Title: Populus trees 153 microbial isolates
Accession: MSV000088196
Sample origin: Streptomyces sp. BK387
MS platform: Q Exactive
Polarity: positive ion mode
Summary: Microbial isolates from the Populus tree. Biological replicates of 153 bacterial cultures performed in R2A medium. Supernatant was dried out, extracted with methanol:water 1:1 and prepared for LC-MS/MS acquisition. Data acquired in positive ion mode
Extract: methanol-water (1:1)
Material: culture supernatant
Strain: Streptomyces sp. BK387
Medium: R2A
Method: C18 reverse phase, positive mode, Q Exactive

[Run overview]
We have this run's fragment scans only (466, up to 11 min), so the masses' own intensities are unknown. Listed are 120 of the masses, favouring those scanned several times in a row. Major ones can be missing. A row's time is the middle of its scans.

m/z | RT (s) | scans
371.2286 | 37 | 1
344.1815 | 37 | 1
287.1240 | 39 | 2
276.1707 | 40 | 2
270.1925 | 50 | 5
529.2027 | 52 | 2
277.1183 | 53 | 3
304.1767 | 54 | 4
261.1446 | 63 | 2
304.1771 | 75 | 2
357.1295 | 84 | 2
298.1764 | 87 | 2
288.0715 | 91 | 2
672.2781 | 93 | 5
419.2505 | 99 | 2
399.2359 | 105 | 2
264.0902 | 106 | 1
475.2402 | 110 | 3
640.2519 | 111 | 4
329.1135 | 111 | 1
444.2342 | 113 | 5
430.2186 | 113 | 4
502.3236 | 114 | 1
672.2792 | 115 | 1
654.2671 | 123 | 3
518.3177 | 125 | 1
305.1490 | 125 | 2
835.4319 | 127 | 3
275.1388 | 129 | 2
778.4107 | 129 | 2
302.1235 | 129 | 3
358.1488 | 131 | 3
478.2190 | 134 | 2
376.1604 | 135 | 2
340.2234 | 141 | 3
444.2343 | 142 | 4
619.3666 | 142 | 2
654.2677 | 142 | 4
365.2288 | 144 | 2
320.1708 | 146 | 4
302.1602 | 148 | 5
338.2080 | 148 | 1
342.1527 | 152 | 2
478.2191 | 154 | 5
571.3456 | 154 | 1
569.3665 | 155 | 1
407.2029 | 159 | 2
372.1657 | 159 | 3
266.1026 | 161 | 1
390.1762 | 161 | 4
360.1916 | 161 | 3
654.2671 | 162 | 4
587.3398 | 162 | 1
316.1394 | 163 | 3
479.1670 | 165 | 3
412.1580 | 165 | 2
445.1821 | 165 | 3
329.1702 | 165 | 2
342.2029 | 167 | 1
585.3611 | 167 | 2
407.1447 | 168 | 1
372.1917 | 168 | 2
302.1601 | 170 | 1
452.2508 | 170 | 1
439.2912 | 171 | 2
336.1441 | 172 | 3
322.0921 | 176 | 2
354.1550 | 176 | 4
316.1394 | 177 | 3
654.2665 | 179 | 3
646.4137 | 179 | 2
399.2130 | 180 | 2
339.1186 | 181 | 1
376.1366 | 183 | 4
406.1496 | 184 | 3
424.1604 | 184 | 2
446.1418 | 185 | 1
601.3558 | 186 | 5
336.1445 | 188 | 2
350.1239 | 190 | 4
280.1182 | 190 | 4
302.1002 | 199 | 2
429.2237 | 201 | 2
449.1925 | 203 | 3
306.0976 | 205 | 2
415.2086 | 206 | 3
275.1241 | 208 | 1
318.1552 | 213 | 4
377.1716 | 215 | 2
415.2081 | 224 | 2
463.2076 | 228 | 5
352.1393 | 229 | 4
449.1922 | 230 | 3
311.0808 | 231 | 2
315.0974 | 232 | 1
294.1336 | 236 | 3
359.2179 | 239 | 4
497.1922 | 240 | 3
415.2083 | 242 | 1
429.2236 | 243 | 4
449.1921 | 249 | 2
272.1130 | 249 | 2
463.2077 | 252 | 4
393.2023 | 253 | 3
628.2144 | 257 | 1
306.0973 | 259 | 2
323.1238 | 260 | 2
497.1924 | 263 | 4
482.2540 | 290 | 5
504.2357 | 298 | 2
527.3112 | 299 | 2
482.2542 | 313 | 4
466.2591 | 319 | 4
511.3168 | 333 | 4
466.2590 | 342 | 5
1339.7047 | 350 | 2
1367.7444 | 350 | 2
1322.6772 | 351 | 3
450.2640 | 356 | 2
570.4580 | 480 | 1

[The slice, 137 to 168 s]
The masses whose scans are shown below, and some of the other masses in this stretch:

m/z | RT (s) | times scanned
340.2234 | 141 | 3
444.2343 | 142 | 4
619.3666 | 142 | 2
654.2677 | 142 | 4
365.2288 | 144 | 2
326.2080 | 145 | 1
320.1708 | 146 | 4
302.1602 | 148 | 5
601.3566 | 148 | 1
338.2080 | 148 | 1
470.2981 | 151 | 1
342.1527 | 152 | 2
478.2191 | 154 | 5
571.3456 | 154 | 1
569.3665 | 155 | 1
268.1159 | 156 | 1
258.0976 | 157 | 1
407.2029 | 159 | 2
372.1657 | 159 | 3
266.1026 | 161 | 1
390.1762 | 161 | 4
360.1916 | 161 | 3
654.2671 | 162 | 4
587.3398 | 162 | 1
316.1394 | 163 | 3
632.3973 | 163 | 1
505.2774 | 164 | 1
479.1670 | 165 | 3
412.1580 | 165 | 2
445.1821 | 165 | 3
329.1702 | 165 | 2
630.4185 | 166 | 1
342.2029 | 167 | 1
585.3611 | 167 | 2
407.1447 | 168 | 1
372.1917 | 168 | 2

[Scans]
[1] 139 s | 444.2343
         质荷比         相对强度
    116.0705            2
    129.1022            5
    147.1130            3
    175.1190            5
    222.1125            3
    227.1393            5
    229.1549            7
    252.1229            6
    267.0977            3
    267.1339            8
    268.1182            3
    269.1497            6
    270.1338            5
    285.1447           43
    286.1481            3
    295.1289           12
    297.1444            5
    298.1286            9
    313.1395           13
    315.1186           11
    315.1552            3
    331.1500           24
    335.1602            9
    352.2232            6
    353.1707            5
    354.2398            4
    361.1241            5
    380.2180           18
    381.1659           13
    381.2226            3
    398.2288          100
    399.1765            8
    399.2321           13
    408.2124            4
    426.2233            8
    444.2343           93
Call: Likely formula C20H33N3O8 ([M+H]+, ion C20H34N3O8+).
Annotated peaks: 129.1022 C6H13N2O+; 227.1393 C11H19N2O3+; 229.1549 C11H21N2O3+; 252.1229 C13H18NO4+; 267.1339 C13H19N2O4+; 269.1497 C13H21N2O4+; 270.1338 C13H20NO5+; 285.1447 C13H21N2O5+; 295.1289 C14H19N2O5+; 297.1444 C14H21N2O5+; 298.1286 C14H20NO6+; 313.1395 C14H21N2O6+; 315.1186 C13H19N2O7+; 331.1500 C14H23N2O7+; 335.1602 C17H23N2O5+; 352.2232 C18H30N3O4+ loss of C2H4O4; 353.1707 C17H25N2O6+ loss of C3H9NO2; 354.2398 C18H32N3O4+ loss of C2H2O4; 380.2180 C19H30N3O5+ loss of CH2O2 + H2O; 381.1659 C18H25N2O7+; 398.2288 C19H32N3O6+ loss of CH2O2; 399.1765 C18H27N2O8+ loss of C2H7N; 408.2124 C20H30N3O6+ loss of 2 H2O; 426.2233 C20H32N3O7+ loss of H2O; 444.2343 precursor

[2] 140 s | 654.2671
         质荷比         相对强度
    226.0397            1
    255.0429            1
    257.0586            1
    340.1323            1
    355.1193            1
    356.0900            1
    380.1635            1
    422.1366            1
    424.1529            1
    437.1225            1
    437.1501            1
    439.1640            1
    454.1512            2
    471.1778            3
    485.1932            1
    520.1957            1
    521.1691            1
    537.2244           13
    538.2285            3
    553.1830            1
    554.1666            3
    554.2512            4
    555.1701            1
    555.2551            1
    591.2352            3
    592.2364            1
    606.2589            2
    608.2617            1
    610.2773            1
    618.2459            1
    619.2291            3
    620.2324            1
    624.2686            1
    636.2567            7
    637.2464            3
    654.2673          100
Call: Losses from the precursor: H2O to 636.2567, H2O + NH3 to 619.2291, CH2O2 to 608.2617. Tentative formulas, best first: C33H40N3O11+ 0.15. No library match.

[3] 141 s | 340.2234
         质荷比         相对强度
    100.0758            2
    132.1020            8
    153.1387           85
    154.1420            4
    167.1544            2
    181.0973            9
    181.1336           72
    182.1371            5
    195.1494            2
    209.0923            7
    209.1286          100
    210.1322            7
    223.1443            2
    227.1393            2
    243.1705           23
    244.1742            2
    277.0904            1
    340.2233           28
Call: Likely formula C17H29N3O4 ([M+H]+, ion C17H30N3O4+).
Annotated peaks: 132.1020 C6H14NO2+; 153.1387 C9H17N2+; 181.0973 C9H13N2O2+; 181.1336 C10H17N2O+; 209.0923 C10H13N2O3+; 209.1286 C11H17N2O2+; 243.1705 C12H23N2O3+ loss of C5H7NO; 340.2233 precursor

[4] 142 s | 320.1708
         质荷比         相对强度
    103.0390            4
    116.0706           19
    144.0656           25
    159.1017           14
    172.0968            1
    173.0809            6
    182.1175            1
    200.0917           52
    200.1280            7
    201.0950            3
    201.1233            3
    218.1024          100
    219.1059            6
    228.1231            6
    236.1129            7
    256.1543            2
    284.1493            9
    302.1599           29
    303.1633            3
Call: Likely formula C14H25NO7 ([M+H]+, ion C14H26NO7+). Likely class: Carboxylic acids and derivatives.
Annotated peaks: 116.0706 C5H10NO2+; 144.0656 C6H10NO3+; 159.1017 C8H15O3+; 173.0809 C8H13O4+; 200.0917 C9H14NO4+; 200.1280 C10H18NO3+; 218.1024 C9H16NO5+; 228.1231 C11H18NO4+ loss of C3H8O3; 236.1129 C9H18NO6+ loss of C5H8O; 284.1493 C14H22NO5+ loss of 2 H2O; 302.1599 C14H24NO6+ loss of H2O

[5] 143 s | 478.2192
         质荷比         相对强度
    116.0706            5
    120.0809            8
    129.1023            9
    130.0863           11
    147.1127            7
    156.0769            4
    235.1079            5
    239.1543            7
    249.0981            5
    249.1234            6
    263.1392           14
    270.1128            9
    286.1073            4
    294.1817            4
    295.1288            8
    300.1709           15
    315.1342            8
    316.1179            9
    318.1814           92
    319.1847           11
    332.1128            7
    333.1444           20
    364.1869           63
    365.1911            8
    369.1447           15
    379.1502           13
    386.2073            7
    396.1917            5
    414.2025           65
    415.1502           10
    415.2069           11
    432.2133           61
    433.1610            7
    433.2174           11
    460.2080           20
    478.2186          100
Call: Likely formula C23H31N3O8 ([M+H]+, ion C23H32N3O8+). Likely class: Carboxylic acids and derivatives.
Annotated peaks: 116.0706 C5H10NO2+; 120.0809 C8H10N+; 129.1023 C6H13N2O+; 130.0863 C6H12NO2+; 147.1127 C6H15N2O2+; 156.0769 C6H10N3O2+; 235.1079 C12H15N2O3+; 239.1543 C16H19N2+; 249.0981 C10H17O7+; 249.1234 C13H17N2O3+; 263.1392 C14H19N2O3+; 270.1128 C16H16NO3+; 286.1073 C16H16NO4+; 294.1817 C15H24N3O3+; 295.1288 C14H19N2O5+; 300.1709 C17H22N3O2+; 315.1342 C17H19N2O4+; 316.1179 C17H18NO5+; 318.1814 C17H24N3O3+; 332.1128 C17H18NO6+; 333.1444 C17H21N2O5+; 364.1869 C18H26N3O5+; 369.1447 C20H21N2O5+; 379.1502 C18H23N2O7+ loss of C5H9NO; 386.2073 C21H28N3O4+ loss of C2H4O4; 396.1917 C22H26N3O4+; 414.2025 C22H28N3O5+ loss of CH2O2 + H2O; 415.1502 C21H23N2O7+; 432.2133 C22H30N3O6+ loss of CH2O2; 433.1610 C21H25N2O8+ loss of C2H7N; 460.2080 C23H30N3O7+ loss of H2O; 478.2186 precursor

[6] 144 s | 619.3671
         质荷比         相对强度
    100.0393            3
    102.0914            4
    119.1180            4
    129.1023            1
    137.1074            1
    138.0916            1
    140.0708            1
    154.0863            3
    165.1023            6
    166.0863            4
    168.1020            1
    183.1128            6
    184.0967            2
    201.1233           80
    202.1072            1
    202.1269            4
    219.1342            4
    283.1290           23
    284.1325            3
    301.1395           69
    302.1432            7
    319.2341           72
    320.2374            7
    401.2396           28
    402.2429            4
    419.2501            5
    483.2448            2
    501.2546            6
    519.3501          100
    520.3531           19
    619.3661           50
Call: [M+H]+ of C27H50N6O10. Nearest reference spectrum Desferrioxamine G1, NCCCCCN(O)C(=O)CCC(=O)NCCCCCN(O)C(=O)CCC(=O)NCCCCCN(O)C(=O)CCC(=O)O; the fit is partial, so an isomer is as likely. Belongs to Lipids and lipid-like molecules > Fatty Acyls.
Annotated peaks: 201.1233 C9H17N2O3+; 301.1395 C13H21N2O6+; 319.2341 C14H31N4O4+; 519.3501 C23H47N6O7+; 619.3661 precursor

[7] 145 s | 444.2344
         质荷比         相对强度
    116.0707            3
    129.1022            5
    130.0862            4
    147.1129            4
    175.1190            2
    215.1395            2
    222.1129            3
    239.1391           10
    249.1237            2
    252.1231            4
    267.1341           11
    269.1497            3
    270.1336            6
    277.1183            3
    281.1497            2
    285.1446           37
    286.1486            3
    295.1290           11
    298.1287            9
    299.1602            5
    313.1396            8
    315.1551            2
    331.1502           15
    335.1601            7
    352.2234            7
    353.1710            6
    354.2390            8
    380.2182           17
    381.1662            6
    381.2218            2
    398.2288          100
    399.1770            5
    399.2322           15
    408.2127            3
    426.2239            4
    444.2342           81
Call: Likely formula C20H33N3O8 ([M+H]+, ion C20H34N3O8+). Likely class: Carboxylic acids and derivatives.
Annotated peaks: 129.1022 C6H13N2O+; 147.1129 C6H15N2O2+; 239.1391 C12H19N2O3+; 252.1231 C13H18NO4+; 267.1341 C13H19N2O4+; 270.1336 C13H20NO5+; 285.1446 C13H21N2O5+; 295.1290 C14H19N2O5+; 298.1287 C14H20NO6+; 299.1602 C14H23N2O5+; 313.1396 C14H21N2O6+; 331.1502 C14H23N2O7+; 335.1601 C17H23N2O5+; 352.2234 C18H30N3O4+ loss of C2H4O4; 353.1710 C17H25N2O6+ loss of C3H9NO2; 354.2390 C18H32N3O4+ loss of C2H2O4; 380.2182 C19H30N3O5+ loss of CH2O2 + H2O; 381.1662 C18H25N2O7+; 398.2288 C19H32N3O6+ loss of CH2O2; 399.1770 C18H27N2O8+ loss of C2H7N; 426.2239 C20H32N3O7+ loss of H2O; 444.2342 precursor

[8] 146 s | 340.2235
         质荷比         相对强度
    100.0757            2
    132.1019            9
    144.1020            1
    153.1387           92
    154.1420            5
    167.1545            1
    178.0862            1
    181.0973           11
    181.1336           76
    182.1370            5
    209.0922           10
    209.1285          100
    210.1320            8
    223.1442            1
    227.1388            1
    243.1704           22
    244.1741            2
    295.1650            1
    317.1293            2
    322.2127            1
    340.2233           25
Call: Likely formula C17H29N3O4 ([M+H]+, ion C17H30N3O4+).
Annotated peaks: 132.1019 C6H14NO2+; 153.1387 C9H17N2+; 181.0973 C9H13N2O2+; 181.1336 C10H17N2O+; 209.0922 C10H13N2O3+; 209.1285 C11H17N2O2+; 243.1704 C12H23N2O3+ loss of C5H7NO; 340.2233 precursor

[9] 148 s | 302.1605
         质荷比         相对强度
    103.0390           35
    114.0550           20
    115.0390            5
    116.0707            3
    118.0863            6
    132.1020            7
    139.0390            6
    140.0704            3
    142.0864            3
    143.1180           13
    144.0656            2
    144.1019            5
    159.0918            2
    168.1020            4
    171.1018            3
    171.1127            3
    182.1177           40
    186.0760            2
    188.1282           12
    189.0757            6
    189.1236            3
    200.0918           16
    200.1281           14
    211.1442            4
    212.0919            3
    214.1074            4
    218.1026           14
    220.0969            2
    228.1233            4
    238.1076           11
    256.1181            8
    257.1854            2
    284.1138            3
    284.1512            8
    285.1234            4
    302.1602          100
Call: Appears at about the same time as scan 4, and the two masses fit one molecule, C14H25NO7, as [M+H]+ there and [M+H-H2O]+ here. That would make the ion C14H24NO6+.
Annotated peaks: 103.0390 C4H7O3+; 114.0550 C5H8NO2+; 115.0390 C5H7O3+; 116.0707 C5H10NO2+; 118.0863 C5H12NO2+; 132.1020 C6H14NO2+; 139.0390 C7H7O3+; 140.0704 C7H10NO2+; 142.0864 C7H12NO2+; 144.0656 C6H10NO3+; 144.1019 C7H14NO2+; 168.1020 C9H14NO2+; 171.1018 C9H15O3+; 182.1177 C10H16NO2+; 186.0760 C8H12NO4+; 188.1282 C9H18NO3+; 189.0757 C8H13O5+; 200.0918 C9H14NO4+; 200.1281 C10H18NO3+; 212.0919 C10H14NO4+ loss of C4H10O2; 214.1074 C10H16NO4+ loss of C4H8O2; 218.1026 C9H16NO5+ loss of C5H8O; 220.0969 C12H14NO3+; 228.1233 C11H18NO4+ loss of C3H6O2; 238.1076 C12H16NO4+; 256.1181 C12H18NO5+ loss of C2H6O; 302.1602 precursor

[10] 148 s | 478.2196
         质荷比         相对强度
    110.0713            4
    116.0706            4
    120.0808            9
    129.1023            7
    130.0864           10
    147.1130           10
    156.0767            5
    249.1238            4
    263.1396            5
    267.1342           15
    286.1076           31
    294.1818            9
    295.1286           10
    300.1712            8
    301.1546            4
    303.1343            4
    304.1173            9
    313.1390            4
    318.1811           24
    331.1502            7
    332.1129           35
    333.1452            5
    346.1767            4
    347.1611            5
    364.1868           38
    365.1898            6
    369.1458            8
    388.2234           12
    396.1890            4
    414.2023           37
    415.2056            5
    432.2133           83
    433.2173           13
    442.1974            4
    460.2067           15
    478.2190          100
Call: Likely formula C23H31N3O8 ([M+H]+, ion C23H32N3O8+). Likely class: Carboxylic acids and derivatives.
Annotated peaks: 110.0713 C5H8N3+; 116.0706 C5H10NO2+; 120.0808 C8H10N+; 129.1023 C6H13N2O+; 130.0864 C6H12NO2+; 147.1130 C6H15N2O2+; 156.0767 C6H10N3O2+; 249.1238 C13H17N2O3+; 263.1396 C14H19N2O3+; 267.1342 C13H19N2O4+; 286.1076 C16H16NO4+; 294.1818 C15H24N3O3+; 295.1286 C14H19N2O5+; 300.1712 C17H22N3O2+; 301.1546 C17H21N2O3+; 303.1343 C16H19N2O4+; 304.1173 C16H18NO5+; 313.1390 C14H21N2O6+; 318.1811 C17H24N3O3+; 331.1502 C14H23N2O7+; 332.1129 C17H18NO6+; 333.1452 C17H21N2O5+; 346.1767 C18H24N3O4+; 347.1611 C18H23N2O5+; 364.1868 C18H26N3O5+; 369.1458 C20H21N2O5+; 388.2234 C21H30N3O4+ loss of C2H2O4; 414.2023 C22H28N3O5+ loss of CH2O2 + H2O; 432.2133 C22H30N3O6+ loss of CH2O2; 442.1974 C23H28N3O6+ loss of 2 H2O; 460.2067 C23H30N3O7+ loss of H2O; 478.2190 precursor

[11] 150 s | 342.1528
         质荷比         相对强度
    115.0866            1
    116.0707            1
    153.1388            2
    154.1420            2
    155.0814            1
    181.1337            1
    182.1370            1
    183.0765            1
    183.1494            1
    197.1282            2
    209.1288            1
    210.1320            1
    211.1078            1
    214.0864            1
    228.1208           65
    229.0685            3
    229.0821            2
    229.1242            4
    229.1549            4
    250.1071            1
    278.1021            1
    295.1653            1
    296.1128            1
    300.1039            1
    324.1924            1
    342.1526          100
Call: Likely formula C14H25NO7 ([M+Na]+, ion C14H25NNaO7+). Likely class: Carboxylic acids and derivatives. This ion alone may not settle the call.
Annotated peaks: 228.1208 C9H19NNaO4+; 229.0685 C8H14NaO6+; 342.1526 precursor

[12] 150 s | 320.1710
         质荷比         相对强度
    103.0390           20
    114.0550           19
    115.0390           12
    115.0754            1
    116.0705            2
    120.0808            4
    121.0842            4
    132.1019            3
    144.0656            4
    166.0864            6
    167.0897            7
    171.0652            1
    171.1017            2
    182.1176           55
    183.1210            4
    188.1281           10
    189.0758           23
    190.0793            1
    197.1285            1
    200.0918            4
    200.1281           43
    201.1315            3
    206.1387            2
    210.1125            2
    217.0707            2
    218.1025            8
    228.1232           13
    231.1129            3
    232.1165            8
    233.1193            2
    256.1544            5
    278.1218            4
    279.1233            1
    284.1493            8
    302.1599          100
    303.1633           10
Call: Likely formula C14H25NO7 ([M+H]+, ion C14H26NO7+). Likely class: Carboxylic acids and derivatives.
Annotated peaks: 103.0390 C4H7O3+; 114.0550 C5H8NO2+; 115.0390 C5H7O3+; 120.0808 C8H10N+; 166.0864 C9H12NO2+; 182.1176 C10H16NO2+; 188.1281 C9H18NO3+; 189.0758 C8H13O5+; 200.0918 C9H14NO4+; 200.1281 C10H18NO3+; 218.1025 C9H16NO5+; 228.1232 C11H18NO4+ loss of C3H8O3; 256.1544 C13H22NO4+ loss of CH2O2 + H2O; 284.1493 C14H22NO5+ loss of 2 H2O; 302.1599 C14H24NO6+ loss of H2O

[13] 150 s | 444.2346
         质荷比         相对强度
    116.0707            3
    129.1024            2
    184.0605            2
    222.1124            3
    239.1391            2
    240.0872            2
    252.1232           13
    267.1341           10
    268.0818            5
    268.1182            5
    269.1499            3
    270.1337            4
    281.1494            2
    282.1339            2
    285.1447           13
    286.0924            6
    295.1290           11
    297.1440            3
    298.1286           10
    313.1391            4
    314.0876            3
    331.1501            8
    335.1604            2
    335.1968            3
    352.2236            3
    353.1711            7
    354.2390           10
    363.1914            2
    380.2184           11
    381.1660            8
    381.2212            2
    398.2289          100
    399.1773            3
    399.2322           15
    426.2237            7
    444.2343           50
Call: Likely formula C20H33N3O8 ([M+H]+, ion C20H34N3O8+). Likely class: Carboxylic acids and derivatives.
Annotated peaks: 252.1232 C13H18NO4+; 267.1341 C13H19N2O4+; 268.0818 C12H14NO6+; 268.1182 C13H18NO5+; 270.1337 C13H20NO5+; 285.1447 C13H21N2O5+; 286.0924 C12H16NO7+; 295.1290 C14H19N2O5+; 298.1286 C14H20NO6+; 331.1501 C14H23N2O7+; 353.1711 C17H25N2O6+ loss of C3H9NO2; 354.2390 C18H32N3O4+ loss of C2H2O4; 380.2184 C19H30N3O5+ loss of CH2O2 + H2O; 381.1660 C18H25N2O7+; 398.2289 C19H32N3O6+ loss of CH2O2; 426.2237 C20H32N3O7+ loss of H2O; 444.2343 precursor

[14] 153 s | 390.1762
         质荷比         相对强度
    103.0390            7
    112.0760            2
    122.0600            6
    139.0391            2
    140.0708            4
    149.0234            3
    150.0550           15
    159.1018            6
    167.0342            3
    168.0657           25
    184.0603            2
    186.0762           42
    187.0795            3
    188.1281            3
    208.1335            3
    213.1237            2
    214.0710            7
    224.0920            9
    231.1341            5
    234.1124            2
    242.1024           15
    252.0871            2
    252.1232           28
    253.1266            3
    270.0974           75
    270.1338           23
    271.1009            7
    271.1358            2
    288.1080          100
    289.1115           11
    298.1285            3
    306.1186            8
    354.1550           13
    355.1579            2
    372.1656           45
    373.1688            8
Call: The ion is C17H28NO9+. Likely class: Carboxylic acids and derivatives.
Annotated peaks: 103.0390 C4H7O3+; 122.0600 C7H8NO+; 140.0708 C7H10NO2+; 150.0550 C8H8NO2+; 159.1018 C8H15O3+; 168.0657 C8H10NO3+; 186.0762 C8H12NO4+; 214.0710 C9H12NO5+; 224.0920 C11H14NO4+; 242.1024 C11H16NO5+; 252.1232 C13H18NO4+; 270.0974 C12H16NO6+; 270.1338 C13H20NO5+; 288.1080 C12H18NO7+; 306.1186 C12H20NO8+ loss of C5H8O; 354.1550 C17H24NO7+ loss of 2 H2O; 372.1656 C17H26NO8+ loss of H2O

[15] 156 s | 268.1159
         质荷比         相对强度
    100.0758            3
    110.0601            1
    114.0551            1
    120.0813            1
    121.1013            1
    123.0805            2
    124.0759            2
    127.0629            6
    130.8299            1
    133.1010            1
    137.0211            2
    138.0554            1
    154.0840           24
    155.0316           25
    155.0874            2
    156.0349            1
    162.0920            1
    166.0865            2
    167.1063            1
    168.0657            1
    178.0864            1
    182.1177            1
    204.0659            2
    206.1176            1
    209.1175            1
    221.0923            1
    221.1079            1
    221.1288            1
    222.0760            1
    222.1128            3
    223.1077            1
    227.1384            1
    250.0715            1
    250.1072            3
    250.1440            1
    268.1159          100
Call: Best ion formula, uncertain: C11H19NNaO5+.
Annotated peaks: 100.0758 C5H10NO+; 123.0805 C8H11O+; 124.0759 C7H10NO+; 137.0211 C5H6NaO3+; 154.0840 C6H13NNaO2+; 155.0316 C5H8NaO4+; 162.0920 C10H12NO+; 166.0865 C9H12NO2+; 168.0657 C8H10NO3+; 178.0864 C10H12NO2+; 182.1177 C10H16NO2+ loss of CH3NaO3; 268.1159 precursor

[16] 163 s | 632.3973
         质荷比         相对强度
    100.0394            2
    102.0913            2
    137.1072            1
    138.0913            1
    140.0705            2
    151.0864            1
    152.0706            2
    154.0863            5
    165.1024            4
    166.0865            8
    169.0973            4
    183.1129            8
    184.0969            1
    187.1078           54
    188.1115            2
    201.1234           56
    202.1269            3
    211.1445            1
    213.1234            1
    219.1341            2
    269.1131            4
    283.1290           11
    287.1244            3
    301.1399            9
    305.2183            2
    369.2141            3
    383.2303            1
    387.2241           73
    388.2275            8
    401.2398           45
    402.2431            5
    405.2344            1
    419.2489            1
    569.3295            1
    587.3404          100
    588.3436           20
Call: Losses from the precursor: C2H7N to 587.3404. By mass alone: 154.0863 C8H12NO2+. No confident formula. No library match.

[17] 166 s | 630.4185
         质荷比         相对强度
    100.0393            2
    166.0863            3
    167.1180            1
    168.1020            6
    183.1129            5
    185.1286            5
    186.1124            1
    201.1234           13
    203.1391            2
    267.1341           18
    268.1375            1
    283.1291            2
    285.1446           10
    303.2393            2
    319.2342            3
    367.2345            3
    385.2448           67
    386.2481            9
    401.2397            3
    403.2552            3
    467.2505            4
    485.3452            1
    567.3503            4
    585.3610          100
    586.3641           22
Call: Best ion formula, uncertain: C29H56N7O8+.
Annotated peaks: 168.1020 C9H14NO2+; 183.1129 C9H15N2O2+; 185.1286 C9H17N2O2+; 201.1234 C9H17N2O3+; 267.1341 C13H19N2O4+; 285.1446 C13H21N2O5+; 385.2448 C18H33N4O5+; 567.3503 C27H47N6O7+; 585.3610 C27H49N6O8+ loss of C2H7N

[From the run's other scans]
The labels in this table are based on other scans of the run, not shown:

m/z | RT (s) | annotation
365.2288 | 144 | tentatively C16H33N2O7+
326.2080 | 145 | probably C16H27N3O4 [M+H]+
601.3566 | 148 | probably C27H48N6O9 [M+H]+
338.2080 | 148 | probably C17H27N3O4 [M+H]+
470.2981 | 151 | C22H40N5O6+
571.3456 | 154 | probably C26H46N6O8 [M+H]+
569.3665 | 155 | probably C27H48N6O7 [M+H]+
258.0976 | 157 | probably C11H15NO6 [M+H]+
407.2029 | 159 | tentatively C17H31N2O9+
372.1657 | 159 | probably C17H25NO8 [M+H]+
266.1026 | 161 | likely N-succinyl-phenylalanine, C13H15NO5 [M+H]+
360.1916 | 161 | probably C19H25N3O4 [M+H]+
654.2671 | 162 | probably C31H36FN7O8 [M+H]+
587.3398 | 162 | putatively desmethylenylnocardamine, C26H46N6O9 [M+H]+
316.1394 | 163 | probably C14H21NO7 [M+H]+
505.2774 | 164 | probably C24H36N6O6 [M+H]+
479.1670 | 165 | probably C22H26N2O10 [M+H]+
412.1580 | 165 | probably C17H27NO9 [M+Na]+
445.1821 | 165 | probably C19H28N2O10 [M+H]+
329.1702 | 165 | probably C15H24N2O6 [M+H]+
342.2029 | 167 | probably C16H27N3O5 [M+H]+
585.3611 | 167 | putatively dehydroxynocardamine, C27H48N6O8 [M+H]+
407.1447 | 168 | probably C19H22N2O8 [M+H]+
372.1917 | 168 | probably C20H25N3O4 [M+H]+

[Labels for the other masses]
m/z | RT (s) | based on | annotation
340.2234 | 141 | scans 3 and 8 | probably C17H29N3O4 [M+H]+
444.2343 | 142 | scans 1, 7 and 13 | probably C20H33N3O8 [M+H]+
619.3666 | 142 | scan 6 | tentatively Desferrioxamine G1 or an isomer, C27H50N6O10 [M+H]+
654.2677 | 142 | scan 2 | unknown
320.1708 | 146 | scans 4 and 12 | probably C14H25NO7 [M+H]+
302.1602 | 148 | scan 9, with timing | probably [M+H-H2O]+ of the molecule that gives 320.1708 (C14H25NO7)
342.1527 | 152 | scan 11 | probably C14H25NO7 [M+Na]+
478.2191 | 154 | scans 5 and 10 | probably C23H31N3O8 [M+H]+
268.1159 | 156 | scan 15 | tentatively C11H19NNaO5+
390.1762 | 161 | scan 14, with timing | probably [M+H]+ of the molecule that gives 412.1580 (C17H27NO9)
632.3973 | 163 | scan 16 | unknown
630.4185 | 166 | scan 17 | tentatively C29H56N7O8+

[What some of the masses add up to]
- At 146 s, 2 masses probably come from one molecule, C14H25NO7: 320.1708 [M+H]+ and 302.1602 [M+H-H2O]+.
- At 165 s, 2 masses probably come from one molecule, C17H27NO9: 412.1580 [M+Na]+ and 390.1762 [M+H]+.